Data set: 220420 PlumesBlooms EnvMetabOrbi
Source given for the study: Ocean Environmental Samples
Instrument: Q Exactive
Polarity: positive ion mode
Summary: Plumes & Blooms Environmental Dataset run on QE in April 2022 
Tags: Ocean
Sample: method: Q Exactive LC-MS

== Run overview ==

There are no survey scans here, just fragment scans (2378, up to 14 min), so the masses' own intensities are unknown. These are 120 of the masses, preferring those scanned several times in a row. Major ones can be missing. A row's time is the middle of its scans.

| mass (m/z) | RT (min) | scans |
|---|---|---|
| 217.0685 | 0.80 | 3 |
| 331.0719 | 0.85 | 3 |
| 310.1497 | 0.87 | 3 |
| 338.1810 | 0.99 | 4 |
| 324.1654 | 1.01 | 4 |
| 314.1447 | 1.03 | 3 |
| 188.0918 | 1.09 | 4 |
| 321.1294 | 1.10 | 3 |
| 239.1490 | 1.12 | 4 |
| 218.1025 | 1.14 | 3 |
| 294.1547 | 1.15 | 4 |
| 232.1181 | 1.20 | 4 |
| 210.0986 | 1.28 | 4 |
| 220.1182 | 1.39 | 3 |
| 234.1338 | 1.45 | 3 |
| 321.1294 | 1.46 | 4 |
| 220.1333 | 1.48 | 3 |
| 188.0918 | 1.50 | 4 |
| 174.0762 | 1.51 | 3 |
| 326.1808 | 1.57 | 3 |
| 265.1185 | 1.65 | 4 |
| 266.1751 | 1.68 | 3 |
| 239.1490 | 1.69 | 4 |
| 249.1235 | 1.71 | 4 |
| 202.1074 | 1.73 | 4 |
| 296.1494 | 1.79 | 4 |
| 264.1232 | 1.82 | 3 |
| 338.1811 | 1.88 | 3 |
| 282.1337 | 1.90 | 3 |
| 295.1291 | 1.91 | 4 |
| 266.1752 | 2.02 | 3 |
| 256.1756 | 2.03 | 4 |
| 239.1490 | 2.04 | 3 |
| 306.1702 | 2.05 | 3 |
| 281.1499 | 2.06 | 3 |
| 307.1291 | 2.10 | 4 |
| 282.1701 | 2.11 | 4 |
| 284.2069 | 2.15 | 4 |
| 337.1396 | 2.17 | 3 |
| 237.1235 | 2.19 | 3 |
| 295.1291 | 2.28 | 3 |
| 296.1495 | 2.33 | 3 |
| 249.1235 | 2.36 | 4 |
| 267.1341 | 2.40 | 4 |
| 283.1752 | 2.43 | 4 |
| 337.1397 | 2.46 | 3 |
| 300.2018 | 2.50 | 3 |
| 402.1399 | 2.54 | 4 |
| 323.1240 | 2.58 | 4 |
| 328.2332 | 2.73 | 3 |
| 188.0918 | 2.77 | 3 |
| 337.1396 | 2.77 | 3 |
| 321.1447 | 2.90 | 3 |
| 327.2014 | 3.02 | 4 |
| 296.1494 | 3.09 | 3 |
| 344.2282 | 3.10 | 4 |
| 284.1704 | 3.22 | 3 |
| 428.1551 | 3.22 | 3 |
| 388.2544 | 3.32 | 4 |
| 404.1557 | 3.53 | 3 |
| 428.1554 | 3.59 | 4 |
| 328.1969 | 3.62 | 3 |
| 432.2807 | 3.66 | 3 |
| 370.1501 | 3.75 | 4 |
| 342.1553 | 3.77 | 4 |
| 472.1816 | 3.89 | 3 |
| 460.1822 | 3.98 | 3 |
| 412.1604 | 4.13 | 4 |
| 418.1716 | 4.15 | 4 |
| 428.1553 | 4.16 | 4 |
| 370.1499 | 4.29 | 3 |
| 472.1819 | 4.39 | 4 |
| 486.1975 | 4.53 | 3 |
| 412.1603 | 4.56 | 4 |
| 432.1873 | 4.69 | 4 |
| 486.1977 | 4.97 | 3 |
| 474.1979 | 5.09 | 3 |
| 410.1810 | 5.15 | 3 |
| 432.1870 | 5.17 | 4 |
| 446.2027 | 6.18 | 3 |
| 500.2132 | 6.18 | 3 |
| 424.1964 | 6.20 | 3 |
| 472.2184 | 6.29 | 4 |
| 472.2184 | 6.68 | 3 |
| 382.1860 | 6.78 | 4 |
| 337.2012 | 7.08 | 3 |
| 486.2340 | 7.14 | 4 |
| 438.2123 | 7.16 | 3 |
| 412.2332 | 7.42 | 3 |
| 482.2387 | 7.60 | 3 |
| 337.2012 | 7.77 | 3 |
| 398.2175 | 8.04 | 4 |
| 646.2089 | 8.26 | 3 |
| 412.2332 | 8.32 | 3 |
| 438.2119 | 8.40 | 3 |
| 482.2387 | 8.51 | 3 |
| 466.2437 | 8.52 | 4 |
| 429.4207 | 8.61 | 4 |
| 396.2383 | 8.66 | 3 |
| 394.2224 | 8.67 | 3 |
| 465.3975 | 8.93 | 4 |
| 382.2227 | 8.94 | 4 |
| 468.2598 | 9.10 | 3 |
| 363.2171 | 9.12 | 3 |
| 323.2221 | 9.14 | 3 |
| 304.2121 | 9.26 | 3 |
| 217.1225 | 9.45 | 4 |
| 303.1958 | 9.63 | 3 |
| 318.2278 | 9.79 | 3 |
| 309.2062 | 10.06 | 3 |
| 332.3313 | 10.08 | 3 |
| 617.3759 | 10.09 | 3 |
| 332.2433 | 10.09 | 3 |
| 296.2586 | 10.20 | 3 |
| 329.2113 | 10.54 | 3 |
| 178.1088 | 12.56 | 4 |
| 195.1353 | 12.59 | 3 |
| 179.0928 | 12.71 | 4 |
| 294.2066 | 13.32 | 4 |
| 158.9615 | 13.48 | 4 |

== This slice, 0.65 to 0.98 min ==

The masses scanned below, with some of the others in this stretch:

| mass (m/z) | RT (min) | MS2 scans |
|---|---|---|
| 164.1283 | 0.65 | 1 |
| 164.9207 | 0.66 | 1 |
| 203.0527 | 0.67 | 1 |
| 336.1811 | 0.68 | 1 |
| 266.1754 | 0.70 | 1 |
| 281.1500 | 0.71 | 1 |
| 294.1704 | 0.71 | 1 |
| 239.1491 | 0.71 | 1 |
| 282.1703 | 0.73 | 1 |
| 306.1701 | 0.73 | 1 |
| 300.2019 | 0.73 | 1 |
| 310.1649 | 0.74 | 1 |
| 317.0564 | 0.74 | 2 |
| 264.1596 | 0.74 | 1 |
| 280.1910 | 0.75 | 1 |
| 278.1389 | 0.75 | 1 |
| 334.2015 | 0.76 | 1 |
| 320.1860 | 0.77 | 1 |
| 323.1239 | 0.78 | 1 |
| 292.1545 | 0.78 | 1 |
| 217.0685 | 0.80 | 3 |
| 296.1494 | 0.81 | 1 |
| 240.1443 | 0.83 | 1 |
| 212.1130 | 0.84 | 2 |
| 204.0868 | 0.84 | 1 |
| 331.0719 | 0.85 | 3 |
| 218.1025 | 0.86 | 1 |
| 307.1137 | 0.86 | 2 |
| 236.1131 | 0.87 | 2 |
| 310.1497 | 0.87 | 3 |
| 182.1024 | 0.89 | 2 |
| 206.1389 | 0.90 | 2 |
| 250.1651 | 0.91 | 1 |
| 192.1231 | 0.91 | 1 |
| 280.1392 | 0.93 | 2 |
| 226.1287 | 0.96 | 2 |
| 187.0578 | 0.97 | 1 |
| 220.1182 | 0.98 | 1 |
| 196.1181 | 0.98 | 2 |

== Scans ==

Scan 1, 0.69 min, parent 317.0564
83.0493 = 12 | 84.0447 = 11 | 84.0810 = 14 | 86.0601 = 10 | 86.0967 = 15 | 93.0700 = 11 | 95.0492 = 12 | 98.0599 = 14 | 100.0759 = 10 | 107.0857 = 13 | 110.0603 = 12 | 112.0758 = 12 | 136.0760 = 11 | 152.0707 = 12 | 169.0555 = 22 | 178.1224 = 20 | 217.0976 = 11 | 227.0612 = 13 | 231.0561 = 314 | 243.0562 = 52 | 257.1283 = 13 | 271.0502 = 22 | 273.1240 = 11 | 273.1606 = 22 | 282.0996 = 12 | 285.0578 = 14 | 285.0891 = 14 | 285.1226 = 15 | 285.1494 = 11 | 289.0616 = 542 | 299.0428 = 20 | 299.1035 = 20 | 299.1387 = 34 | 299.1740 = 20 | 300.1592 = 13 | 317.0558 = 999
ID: Neutral losses: CO to 289.0616, C3H2O3 to 231.0561. No formula scored well. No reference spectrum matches.

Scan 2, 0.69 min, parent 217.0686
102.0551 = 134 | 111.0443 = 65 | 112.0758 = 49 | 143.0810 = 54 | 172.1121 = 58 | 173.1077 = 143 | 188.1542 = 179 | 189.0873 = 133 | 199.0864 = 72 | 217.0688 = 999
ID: Tentative composition C7H14NaO6+. This scan alone may not settle the call.

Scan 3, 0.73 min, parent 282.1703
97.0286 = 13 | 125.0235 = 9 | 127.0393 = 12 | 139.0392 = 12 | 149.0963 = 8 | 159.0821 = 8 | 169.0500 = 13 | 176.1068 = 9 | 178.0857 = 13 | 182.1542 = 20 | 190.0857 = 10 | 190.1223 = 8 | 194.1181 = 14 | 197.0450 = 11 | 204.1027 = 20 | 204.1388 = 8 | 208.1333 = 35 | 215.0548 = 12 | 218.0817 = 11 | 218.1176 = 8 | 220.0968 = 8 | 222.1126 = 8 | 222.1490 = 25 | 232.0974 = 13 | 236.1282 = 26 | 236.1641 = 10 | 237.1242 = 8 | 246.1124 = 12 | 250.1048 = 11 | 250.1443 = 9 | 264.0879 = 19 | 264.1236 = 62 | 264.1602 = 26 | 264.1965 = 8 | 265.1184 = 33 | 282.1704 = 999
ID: Ion formula C15H24NO4+; adduct and structure open. (p = 0.98).
Annotated peaks:
- 282.1704 = precursor
- 264.1602 = C15H22NO3+ (loss of H2O)
- 250.1443 = C14H20NO3+ (loss of CH4O)
- 236.1641 = C14H22NO2+ (loss of CH2O2)
- 236.1282 = C13H18NO3+ (loss of C2H6O)
- 222.1490 = C13H20NO2+ (loss of C2H4O2)
- 222.1126 = C12H16NO3+ (loss of C3H8O)
- 220.0968 = C12H14NO3+
- 218.1176 = C13H16NO2+
- 208.1333 = C12H18NO2+ (loss of C3H6O2)
- 204.1388 = C13H18NO+ (loss of C2H6O3)
- 204.1027 = C12H14NO2+
- 194.1181 = C11H16NO2+ (loss of C4H8O2)
- 190.1223 = C12H16NO+ (loss of C3H8O3)
- 182.1542 = C11H20NO+
- 178.0857 = C10H12NO2+
- 176.1068 = C11H14NO+
- 169.0500 = C8H9O4+
- 149.0963 = C10H13O+
- 139.0392 = C7H7O3+
- 127.0393 = C6H7O3+
- 125.0235 = C6H5O3+
- 97.0286 = C5H5O2+

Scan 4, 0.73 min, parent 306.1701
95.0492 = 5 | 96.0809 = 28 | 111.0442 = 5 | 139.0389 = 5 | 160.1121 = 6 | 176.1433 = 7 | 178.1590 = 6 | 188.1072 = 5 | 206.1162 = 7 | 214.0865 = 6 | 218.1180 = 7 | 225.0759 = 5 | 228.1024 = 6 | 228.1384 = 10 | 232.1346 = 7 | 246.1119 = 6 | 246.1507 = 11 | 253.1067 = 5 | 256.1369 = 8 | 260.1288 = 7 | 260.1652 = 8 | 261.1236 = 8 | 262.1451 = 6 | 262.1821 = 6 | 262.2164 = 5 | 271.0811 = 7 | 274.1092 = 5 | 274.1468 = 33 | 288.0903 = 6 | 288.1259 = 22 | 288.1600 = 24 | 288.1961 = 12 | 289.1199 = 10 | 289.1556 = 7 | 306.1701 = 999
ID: Tentative composition C17H24NO4+. This scan alone may not settle the call.

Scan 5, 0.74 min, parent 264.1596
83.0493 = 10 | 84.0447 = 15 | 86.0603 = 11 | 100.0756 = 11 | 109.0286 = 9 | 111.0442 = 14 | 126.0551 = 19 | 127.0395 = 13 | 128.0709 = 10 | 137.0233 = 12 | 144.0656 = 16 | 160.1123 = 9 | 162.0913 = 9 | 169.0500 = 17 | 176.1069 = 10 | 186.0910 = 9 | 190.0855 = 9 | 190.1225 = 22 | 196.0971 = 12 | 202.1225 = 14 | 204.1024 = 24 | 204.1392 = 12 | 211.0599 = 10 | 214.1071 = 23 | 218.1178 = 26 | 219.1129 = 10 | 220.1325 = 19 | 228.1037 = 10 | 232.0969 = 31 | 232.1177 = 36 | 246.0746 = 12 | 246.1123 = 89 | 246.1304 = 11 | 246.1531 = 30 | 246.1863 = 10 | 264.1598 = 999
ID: Ion C15H22NO3+, likely [M+H]+ of C15H21NO3; structure open. (p = 0.81).
Annotated peaks:
- 264.1598 = precursor
- 220.1325 = C13H18NO2+ (loss of C2H4O)
- 218.1178 = C13H16NO2+ (loss of C2H6O)
- 204.1392 = C13H18NO+ (loss of C2H4O2)
- 204.1024 = C12H14NO2+ (loss of C3H8O)
- 202.1225 = C13H16NO+ (loss of C2H6O2)
- 196.0971 = C10H14NO3+ (loss of C5H8)
- 190.1225 = C12H16NO+ (loss of C3H6O2)
- 190.0855 = C11H12NO2+ (loss of C4H10O)
- 186.0910 = C12H12NO+
- 176.1069 = C11H14NO+ (loss of C4H8O2)
- 162.0913 = C10H12NO+
- 160.1123 = C11H14N+
- 144.0656 = C6H10NO3+
- 137.0233 = C7H5O3+
- 128.0709 = C6H10NO2+
- 127.0395 = C6H7O3+
- 126.0551 = C6H8NO2+
- 111.0442 = C6H7O2+
- 109.0286 = C6H5O2+
- 100.0756 = C5H10NO+
- 86.0603 = C4H8NO+
- 84.0447 = C4H6NO+
- 83.0493 = C5H7O+

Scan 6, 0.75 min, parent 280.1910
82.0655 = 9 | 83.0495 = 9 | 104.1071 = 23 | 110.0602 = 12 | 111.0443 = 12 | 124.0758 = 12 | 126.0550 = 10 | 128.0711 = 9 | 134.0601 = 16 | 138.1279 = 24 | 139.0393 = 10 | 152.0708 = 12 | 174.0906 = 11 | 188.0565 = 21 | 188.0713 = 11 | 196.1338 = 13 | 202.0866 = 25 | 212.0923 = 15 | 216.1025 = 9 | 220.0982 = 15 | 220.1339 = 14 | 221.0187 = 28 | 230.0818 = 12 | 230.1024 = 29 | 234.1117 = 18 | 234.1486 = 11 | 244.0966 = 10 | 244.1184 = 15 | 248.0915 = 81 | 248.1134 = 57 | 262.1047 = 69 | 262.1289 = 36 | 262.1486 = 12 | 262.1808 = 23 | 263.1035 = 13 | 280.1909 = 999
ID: Tentative composition C16H26NO3+. This spectrum alone may not be enough to confirm it.

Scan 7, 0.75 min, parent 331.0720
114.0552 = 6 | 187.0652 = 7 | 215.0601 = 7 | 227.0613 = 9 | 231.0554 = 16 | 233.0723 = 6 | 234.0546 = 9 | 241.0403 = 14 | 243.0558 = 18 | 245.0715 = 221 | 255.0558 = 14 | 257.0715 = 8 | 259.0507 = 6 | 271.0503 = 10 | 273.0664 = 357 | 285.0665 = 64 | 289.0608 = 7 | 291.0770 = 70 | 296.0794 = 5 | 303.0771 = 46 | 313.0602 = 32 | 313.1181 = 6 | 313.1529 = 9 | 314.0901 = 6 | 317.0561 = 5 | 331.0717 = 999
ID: Likely iron adduct ion: FeC12H21NO6+. (p = 0.84)

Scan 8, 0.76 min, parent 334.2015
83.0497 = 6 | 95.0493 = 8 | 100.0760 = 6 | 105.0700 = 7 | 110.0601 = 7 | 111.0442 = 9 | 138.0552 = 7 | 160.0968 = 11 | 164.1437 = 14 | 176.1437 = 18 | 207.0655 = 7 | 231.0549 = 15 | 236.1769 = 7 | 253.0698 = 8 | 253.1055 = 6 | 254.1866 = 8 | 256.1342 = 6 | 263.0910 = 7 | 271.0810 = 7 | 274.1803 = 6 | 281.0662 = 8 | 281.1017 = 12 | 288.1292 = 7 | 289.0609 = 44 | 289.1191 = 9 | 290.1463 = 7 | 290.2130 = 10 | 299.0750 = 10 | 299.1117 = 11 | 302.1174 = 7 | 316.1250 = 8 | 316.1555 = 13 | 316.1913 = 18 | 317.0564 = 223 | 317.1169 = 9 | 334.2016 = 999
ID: Tentative composition C19H28NO4+. This scan alone may not settle the call.

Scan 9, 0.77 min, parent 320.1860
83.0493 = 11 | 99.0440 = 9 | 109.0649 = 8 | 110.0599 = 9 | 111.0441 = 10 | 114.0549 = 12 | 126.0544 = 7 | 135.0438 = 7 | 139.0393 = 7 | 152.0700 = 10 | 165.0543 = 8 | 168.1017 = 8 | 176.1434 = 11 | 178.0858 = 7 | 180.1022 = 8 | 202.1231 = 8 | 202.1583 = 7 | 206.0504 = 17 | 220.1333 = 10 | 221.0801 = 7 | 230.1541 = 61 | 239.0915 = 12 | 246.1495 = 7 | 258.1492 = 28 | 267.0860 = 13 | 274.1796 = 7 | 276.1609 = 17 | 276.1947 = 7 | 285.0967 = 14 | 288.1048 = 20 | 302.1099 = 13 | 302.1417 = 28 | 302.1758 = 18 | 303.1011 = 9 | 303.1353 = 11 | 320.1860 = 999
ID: Tentative composition C18H26NO4+. (p = 0.85).
Annotated peaks:
- 320.1860 = precursor
- 302.1758 = C18H24NO3+ (loss of H2O)
- 274.1796 = C17H24NO2+ (loss of CH2O2)
- 258.1492 = C16H20NO2+ (loss of C2H6O2)
- 246.1495 = C15H20NO2+ (loss of C3H6O2)
- 230.1541 = C15H20NO+ (loss of C3H6O3)
- 220.1333 = C13H18NO2+
- 202.1231 = C13H16NO+
- 180.1022 = C10H14NO2+
- 178.0858 = C10H12NO2+
- 176.1434 = C12H18N+
- 168.1017 = C9H14NO2+
- 165.0543 = C9H9O3+
- 152.0700 = C8H10NO2+
- 139.0393 = C7H7O3+
- 135.0438 = C8H7O2+
- 126.0544 = C6H8NO2+
- 114.0549 = C5H8NO2+
- 111.0441 = C6H7O2+
- 110.0599 = C6H8NO+
- 109.0649 = C7H9O+
- 99.0440 = C5H7O2+
- 83.0493 = C5H7O+

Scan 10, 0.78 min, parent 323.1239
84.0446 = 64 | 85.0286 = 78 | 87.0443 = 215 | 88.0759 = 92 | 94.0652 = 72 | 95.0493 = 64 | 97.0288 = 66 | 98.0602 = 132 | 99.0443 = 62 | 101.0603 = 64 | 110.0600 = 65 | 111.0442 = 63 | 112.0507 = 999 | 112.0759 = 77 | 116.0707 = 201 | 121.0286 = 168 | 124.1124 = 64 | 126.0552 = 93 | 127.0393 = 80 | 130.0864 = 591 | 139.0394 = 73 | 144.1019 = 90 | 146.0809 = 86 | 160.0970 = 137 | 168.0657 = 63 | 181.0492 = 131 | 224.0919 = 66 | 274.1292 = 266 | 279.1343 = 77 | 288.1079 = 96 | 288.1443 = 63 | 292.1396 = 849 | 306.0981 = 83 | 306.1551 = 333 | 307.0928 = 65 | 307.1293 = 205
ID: Ion formula C15H19N2O6+; adduct and structure open. This scan alone may not settle the call.

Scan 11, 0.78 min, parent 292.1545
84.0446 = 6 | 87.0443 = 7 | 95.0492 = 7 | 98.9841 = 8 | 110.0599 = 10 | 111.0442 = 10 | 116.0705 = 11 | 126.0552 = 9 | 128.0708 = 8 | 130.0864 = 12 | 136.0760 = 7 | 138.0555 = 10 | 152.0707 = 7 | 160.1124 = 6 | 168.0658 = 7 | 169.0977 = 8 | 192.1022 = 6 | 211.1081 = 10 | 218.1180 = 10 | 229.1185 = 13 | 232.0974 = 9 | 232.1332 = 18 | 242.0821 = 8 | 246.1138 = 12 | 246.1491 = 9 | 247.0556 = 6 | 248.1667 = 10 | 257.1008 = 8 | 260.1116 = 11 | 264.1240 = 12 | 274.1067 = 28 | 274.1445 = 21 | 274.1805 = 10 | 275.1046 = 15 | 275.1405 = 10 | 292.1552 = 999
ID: Ion C16H22NO4+, likely [M+H]+ of C16H21NO4; structure open. (p = 0.77).
Candidates for C16H21NO4 [M+H]+, with the chance of each:
- 4-cyano-4-(3,4-dimethoxyphenyl)-5-methylhexanoic acid, COc1ccc(C(C#N)(CCC(=O)O)C(C)C)cc1OC, p=16%
- CCN(CC)c1ccc2c(c1)OC(=O)C(CC(=O)O)C2C, p=4%
- something else, p=80%
Annotated peaks:
- 292.1552 = precursor
- 274.1445 = C16H20NO3+ (loss of H2O)
- 264.1240 = C14H18NO4+ (loss of C2H4)
- 246.1491 = C15H20NO2+ (loss of CH2O2)
- 232.1332 = C14H18NO2+ (loss of C2H4O2)
- 232.0974 = C13H14NO3+ (loss of C3H8O)
- 218.1180 = C13H16NO2+ (loss of C3H6O2)
- 192.1022 = C11H14NO2+
- 168.0658 = C8H10NO3+
- 160.1124 = C11H14N+
- 152.0707 = C8H10NO2+
- 138.0555 = C7H8NO2+
- 136.0760 = C8H10NO+
- 130.0864 = C6H12NO2+
- 128.0708 = C6H10NO2+
- 126.0552 = C6H8NO2+
- 116.0705 = C5H10NO2+
- 111.0442 = C6H7O2+
- 110.0599 = C6H8NO+
- 95.0492 = C6H7O+
- 87.0443 = C4H7O2+
- 84.0446 = C4H6NO+

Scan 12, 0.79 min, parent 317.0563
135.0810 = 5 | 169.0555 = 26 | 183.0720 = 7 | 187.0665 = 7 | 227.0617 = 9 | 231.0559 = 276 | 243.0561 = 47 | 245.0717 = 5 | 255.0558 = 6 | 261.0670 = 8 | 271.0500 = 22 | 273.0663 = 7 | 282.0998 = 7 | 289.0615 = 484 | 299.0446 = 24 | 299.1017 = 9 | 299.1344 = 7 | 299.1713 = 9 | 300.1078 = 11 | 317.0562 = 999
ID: Neutral losses: CO to 289.0615, C3H2O3 to 231.0559. No formula scored well. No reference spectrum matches.

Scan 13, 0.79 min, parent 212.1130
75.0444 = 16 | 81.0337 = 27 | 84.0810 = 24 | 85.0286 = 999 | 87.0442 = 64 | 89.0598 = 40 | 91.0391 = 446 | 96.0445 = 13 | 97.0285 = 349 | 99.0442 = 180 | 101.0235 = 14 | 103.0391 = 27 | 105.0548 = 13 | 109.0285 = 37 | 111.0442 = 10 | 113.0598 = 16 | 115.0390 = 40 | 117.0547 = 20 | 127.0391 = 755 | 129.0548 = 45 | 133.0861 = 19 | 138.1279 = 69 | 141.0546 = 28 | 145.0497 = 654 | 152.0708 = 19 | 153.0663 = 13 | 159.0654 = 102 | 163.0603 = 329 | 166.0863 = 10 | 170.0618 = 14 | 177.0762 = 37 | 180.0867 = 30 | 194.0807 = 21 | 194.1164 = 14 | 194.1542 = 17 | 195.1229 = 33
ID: [M+NH4]+ of C7H14O6; a weak lead is Methyl beta-galactoside, COC1OC(CO)C(O)C(O)C1O or something close to it. (p = 0.51). Class: Organooxygen compounds.
Annotated peaks:
- 163.0603 = C6H11O5+
- 159.0654 = C7H11O4+ (loss of 2 H2O + NH3)
- 145.0497 = C6H9O4+
- 129.0548 = C6H9O3+
- 127.0391 = C6H7O3+
- 115.0390 = C5H7O3+
- 99.0442 = C5H7O2+
- 97.0285 = C5H5O2+
- 91.0391 = C3H7O3+
- 87.0442 = C4H7O2+
- 85.0286 = C4H5O2+

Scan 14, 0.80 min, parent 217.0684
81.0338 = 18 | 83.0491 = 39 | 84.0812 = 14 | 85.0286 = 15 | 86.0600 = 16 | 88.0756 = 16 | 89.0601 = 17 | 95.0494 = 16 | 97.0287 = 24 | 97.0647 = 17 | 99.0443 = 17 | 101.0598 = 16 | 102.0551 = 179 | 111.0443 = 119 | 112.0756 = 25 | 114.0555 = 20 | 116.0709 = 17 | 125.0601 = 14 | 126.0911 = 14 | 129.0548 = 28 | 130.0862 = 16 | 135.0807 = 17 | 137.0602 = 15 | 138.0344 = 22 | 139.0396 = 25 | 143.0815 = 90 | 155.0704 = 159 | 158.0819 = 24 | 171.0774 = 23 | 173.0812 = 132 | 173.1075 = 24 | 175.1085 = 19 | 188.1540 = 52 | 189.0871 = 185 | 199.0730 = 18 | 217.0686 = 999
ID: Appears at about the same time as scan 13, and the two masses fit one molecule, C7H14O6, as [M+NH4]+ there and [M+Na]+ here. The ion is then C7H14NaO6+.

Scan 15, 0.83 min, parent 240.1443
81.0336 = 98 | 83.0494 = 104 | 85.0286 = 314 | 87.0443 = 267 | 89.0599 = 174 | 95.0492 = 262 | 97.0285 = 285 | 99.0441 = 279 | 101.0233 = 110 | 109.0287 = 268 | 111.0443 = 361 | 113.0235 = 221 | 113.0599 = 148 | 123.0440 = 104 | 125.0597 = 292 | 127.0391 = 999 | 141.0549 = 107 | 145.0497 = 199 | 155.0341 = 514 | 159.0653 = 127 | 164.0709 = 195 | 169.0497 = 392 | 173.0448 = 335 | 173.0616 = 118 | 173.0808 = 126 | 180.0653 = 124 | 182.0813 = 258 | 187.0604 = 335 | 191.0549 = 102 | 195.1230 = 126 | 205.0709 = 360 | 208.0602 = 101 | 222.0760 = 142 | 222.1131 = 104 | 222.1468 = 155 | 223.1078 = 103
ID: Ion formula C9H22NO6+; adduct and structure open. This scan alone may not settle the call. (p = 0.94).
Annotated peaks:
- 195.1230 = C8H19O5+ (loss of CH3NO)
- 173.0808 = C8H13O4+
- 159.0653 = C7H11O4+
- 145.0497 = C6H9O4+
- 141.0549 = C7H9O3+
- 127.0391 = C6H7O3+
- 125.0597 = C7H9O2+
- 123.0440 = C7H7O2+
- 113.0599 = C6H9O2+
- 113.0235 = C5H5O3+
- 111.0443 = C6H7O2+
- 109.0287 = C6H5O2+
- 101.0233 = C4H5O3+
- 99.0441 = C5H7O2+
- 97.0285 = C5H5O2+
- 95.0492 = C6H7O+
- 89.0599 = C4H9O2+
- 87.0443 = C4H7O2+
- 85.0286 = C4H5O2+
- 83.0494 = C5H7O+
- 81.0336 = C5H5O+

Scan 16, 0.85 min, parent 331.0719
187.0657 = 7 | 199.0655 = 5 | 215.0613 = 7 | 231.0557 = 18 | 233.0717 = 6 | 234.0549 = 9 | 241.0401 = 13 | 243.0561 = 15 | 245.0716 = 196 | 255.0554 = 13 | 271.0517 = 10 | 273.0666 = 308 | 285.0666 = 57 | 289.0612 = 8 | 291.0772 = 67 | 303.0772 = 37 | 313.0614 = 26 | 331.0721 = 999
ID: Likely iron adduct ion: FeC12H21NO6+. (p = 0.84)

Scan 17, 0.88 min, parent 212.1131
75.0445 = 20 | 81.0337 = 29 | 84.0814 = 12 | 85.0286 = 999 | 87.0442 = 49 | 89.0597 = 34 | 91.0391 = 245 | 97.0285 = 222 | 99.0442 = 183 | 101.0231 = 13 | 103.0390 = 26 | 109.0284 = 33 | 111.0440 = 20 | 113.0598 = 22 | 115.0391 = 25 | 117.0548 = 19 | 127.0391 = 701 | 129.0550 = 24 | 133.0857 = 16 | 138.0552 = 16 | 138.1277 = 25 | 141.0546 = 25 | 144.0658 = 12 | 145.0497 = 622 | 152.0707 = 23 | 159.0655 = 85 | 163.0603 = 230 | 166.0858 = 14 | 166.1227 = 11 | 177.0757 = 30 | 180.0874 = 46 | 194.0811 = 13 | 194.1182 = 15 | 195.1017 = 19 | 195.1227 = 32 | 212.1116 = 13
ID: [M+NH4]+ of C7H14O6; a weak lead is Methyl beta-galactoside, COC1OC(CO)C(O)C(O)C1O or something close to it. (p = 0.51). Class: Organooxygen compounds.
Annotated peaks:
- 212.1116 = precursor
- 180.0874 = C6H14NO5+ (loss of CH4O)
- 163.0603 = C6H11O5+
- 159.0655 = C7H11O4+ (loss of 2 H2O + NH3)
- 145.0497 = C6H9O4+
- 127.0391 = C6H7O3+
- 99.0442 = C5H7O2+
- 97.0285 = C5H5O2+
- 91.0391 = C3H7O3+
- 87.0442 = C4H7O2+
- 85.0286 = C4H5O2+

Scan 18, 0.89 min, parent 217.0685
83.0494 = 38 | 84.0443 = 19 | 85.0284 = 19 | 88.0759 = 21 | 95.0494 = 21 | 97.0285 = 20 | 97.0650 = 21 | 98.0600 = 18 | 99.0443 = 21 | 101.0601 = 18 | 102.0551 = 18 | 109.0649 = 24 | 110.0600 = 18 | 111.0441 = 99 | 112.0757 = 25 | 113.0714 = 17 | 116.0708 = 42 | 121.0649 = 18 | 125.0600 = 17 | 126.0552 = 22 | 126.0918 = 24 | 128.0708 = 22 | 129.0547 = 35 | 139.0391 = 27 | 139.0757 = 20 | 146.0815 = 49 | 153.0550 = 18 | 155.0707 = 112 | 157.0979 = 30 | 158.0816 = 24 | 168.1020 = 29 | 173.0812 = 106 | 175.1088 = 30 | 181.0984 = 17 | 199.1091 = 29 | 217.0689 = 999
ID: Comes out with scan 13, and the two masses fit one molecule, C7H14O6, as [M+NH4]+ there and [M+Na]+ here. The ion is then C7H14NaO6+.

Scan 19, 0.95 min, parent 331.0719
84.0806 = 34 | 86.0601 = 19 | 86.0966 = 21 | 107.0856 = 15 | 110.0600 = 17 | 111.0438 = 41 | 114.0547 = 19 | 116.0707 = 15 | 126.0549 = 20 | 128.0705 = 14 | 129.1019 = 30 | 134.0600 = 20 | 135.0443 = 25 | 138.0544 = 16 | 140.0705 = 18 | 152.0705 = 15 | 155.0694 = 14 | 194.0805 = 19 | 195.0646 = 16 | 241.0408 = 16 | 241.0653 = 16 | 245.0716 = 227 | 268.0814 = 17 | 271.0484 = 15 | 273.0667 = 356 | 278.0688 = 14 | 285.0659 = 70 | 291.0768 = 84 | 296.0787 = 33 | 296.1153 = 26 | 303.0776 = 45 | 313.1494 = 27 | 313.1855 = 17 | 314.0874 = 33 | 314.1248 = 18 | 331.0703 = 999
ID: Likely iron adduct ion: FeC12H21NO6+. This scan alone may not settle the call. (p = 0.82)

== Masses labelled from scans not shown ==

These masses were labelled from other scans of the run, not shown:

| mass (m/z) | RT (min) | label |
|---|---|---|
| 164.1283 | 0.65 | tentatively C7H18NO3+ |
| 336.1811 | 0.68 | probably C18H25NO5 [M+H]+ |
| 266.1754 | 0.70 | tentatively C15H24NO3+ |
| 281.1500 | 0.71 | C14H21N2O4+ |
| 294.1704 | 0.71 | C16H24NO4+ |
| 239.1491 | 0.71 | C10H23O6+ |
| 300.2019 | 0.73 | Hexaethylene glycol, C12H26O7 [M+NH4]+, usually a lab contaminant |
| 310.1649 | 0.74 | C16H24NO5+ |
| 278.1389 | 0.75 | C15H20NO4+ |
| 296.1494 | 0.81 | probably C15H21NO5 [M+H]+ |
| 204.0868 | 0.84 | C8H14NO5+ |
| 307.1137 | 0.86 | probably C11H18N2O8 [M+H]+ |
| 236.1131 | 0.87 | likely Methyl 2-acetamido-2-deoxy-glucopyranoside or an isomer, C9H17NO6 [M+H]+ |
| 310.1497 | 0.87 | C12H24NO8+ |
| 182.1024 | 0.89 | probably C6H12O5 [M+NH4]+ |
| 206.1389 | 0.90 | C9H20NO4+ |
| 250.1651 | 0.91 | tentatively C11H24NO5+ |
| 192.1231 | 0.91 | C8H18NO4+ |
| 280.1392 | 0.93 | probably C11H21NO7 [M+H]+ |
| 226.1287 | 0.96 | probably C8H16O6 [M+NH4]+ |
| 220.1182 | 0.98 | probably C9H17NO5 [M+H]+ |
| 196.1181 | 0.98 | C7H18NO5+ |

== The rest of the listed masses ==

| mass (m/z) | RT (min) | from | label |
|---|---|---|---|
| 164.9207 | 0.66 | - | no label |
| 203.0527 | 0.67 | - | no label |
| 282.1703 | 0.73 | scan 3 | C15H24NO4+ |
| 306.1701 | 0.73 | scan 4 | tentatively C17H24NO4+ |
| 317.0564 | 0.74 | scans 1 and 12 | no label |
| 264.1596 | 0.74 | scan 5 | probably C15H21NO3 [M+H]+ |
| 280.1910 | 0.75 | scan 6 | tentatively C16H26NO3+ |
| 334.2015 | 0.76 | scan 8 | tentatively C19H28NO4+ |
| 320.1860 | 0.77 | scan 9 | tentatively C18H26NO4+ |
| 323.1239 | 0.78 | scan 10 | probably C15H19N2O6+ |
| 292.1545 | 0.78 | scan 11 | probably C16H21NO4 [M+H]+ |
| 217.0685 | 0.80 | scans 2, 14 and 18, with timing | probably [M+Na]+ of the molecule that gives 212.1130 (tentatively Methyl beta-galactoside or an isomer) |
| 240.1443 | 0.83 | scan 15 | probably C9H22NO6+ |
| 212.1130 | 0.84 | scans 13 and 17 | tentatively Methyl beta-galactoside or an isomer, C7H14O6 [M+NH4]+ |
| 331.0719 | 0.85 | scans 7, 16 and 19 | probably an iron adduct ion |
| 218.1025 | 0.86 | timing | probably [M+H-H2O]+ of the molecule that gives 236.1131 (likely Methyl 2-acetamido-2-deoxy-glucopyranoside or an isomer) |
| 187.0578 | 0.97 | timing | probably [M+Na]+ of the molecule that gives 182.1024 (C6H12O5) |

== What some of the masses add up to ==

- At 0.84 min, 2 masses probably come from one molecule, tentatively Methyl beta-galactoside or an isomer (C7H14O6): 212.1130 [M+NH4]+ and 217.0685 [M+Na]+.
- At 0.87 min, 2 masses probably come from one molecule, likely Methyl 2-acetamido-2-deoxy-glucopyranoside or an isomer (C9H17NO6): 236.1131 [M+H]+ and 218.1025 [M+H-H2O]+.
- At 0.89 min, 2 masses probably come from one molecule, C6H12O5: 182.1024 [M+NH4]+ and 187.0578 [M+Na]+.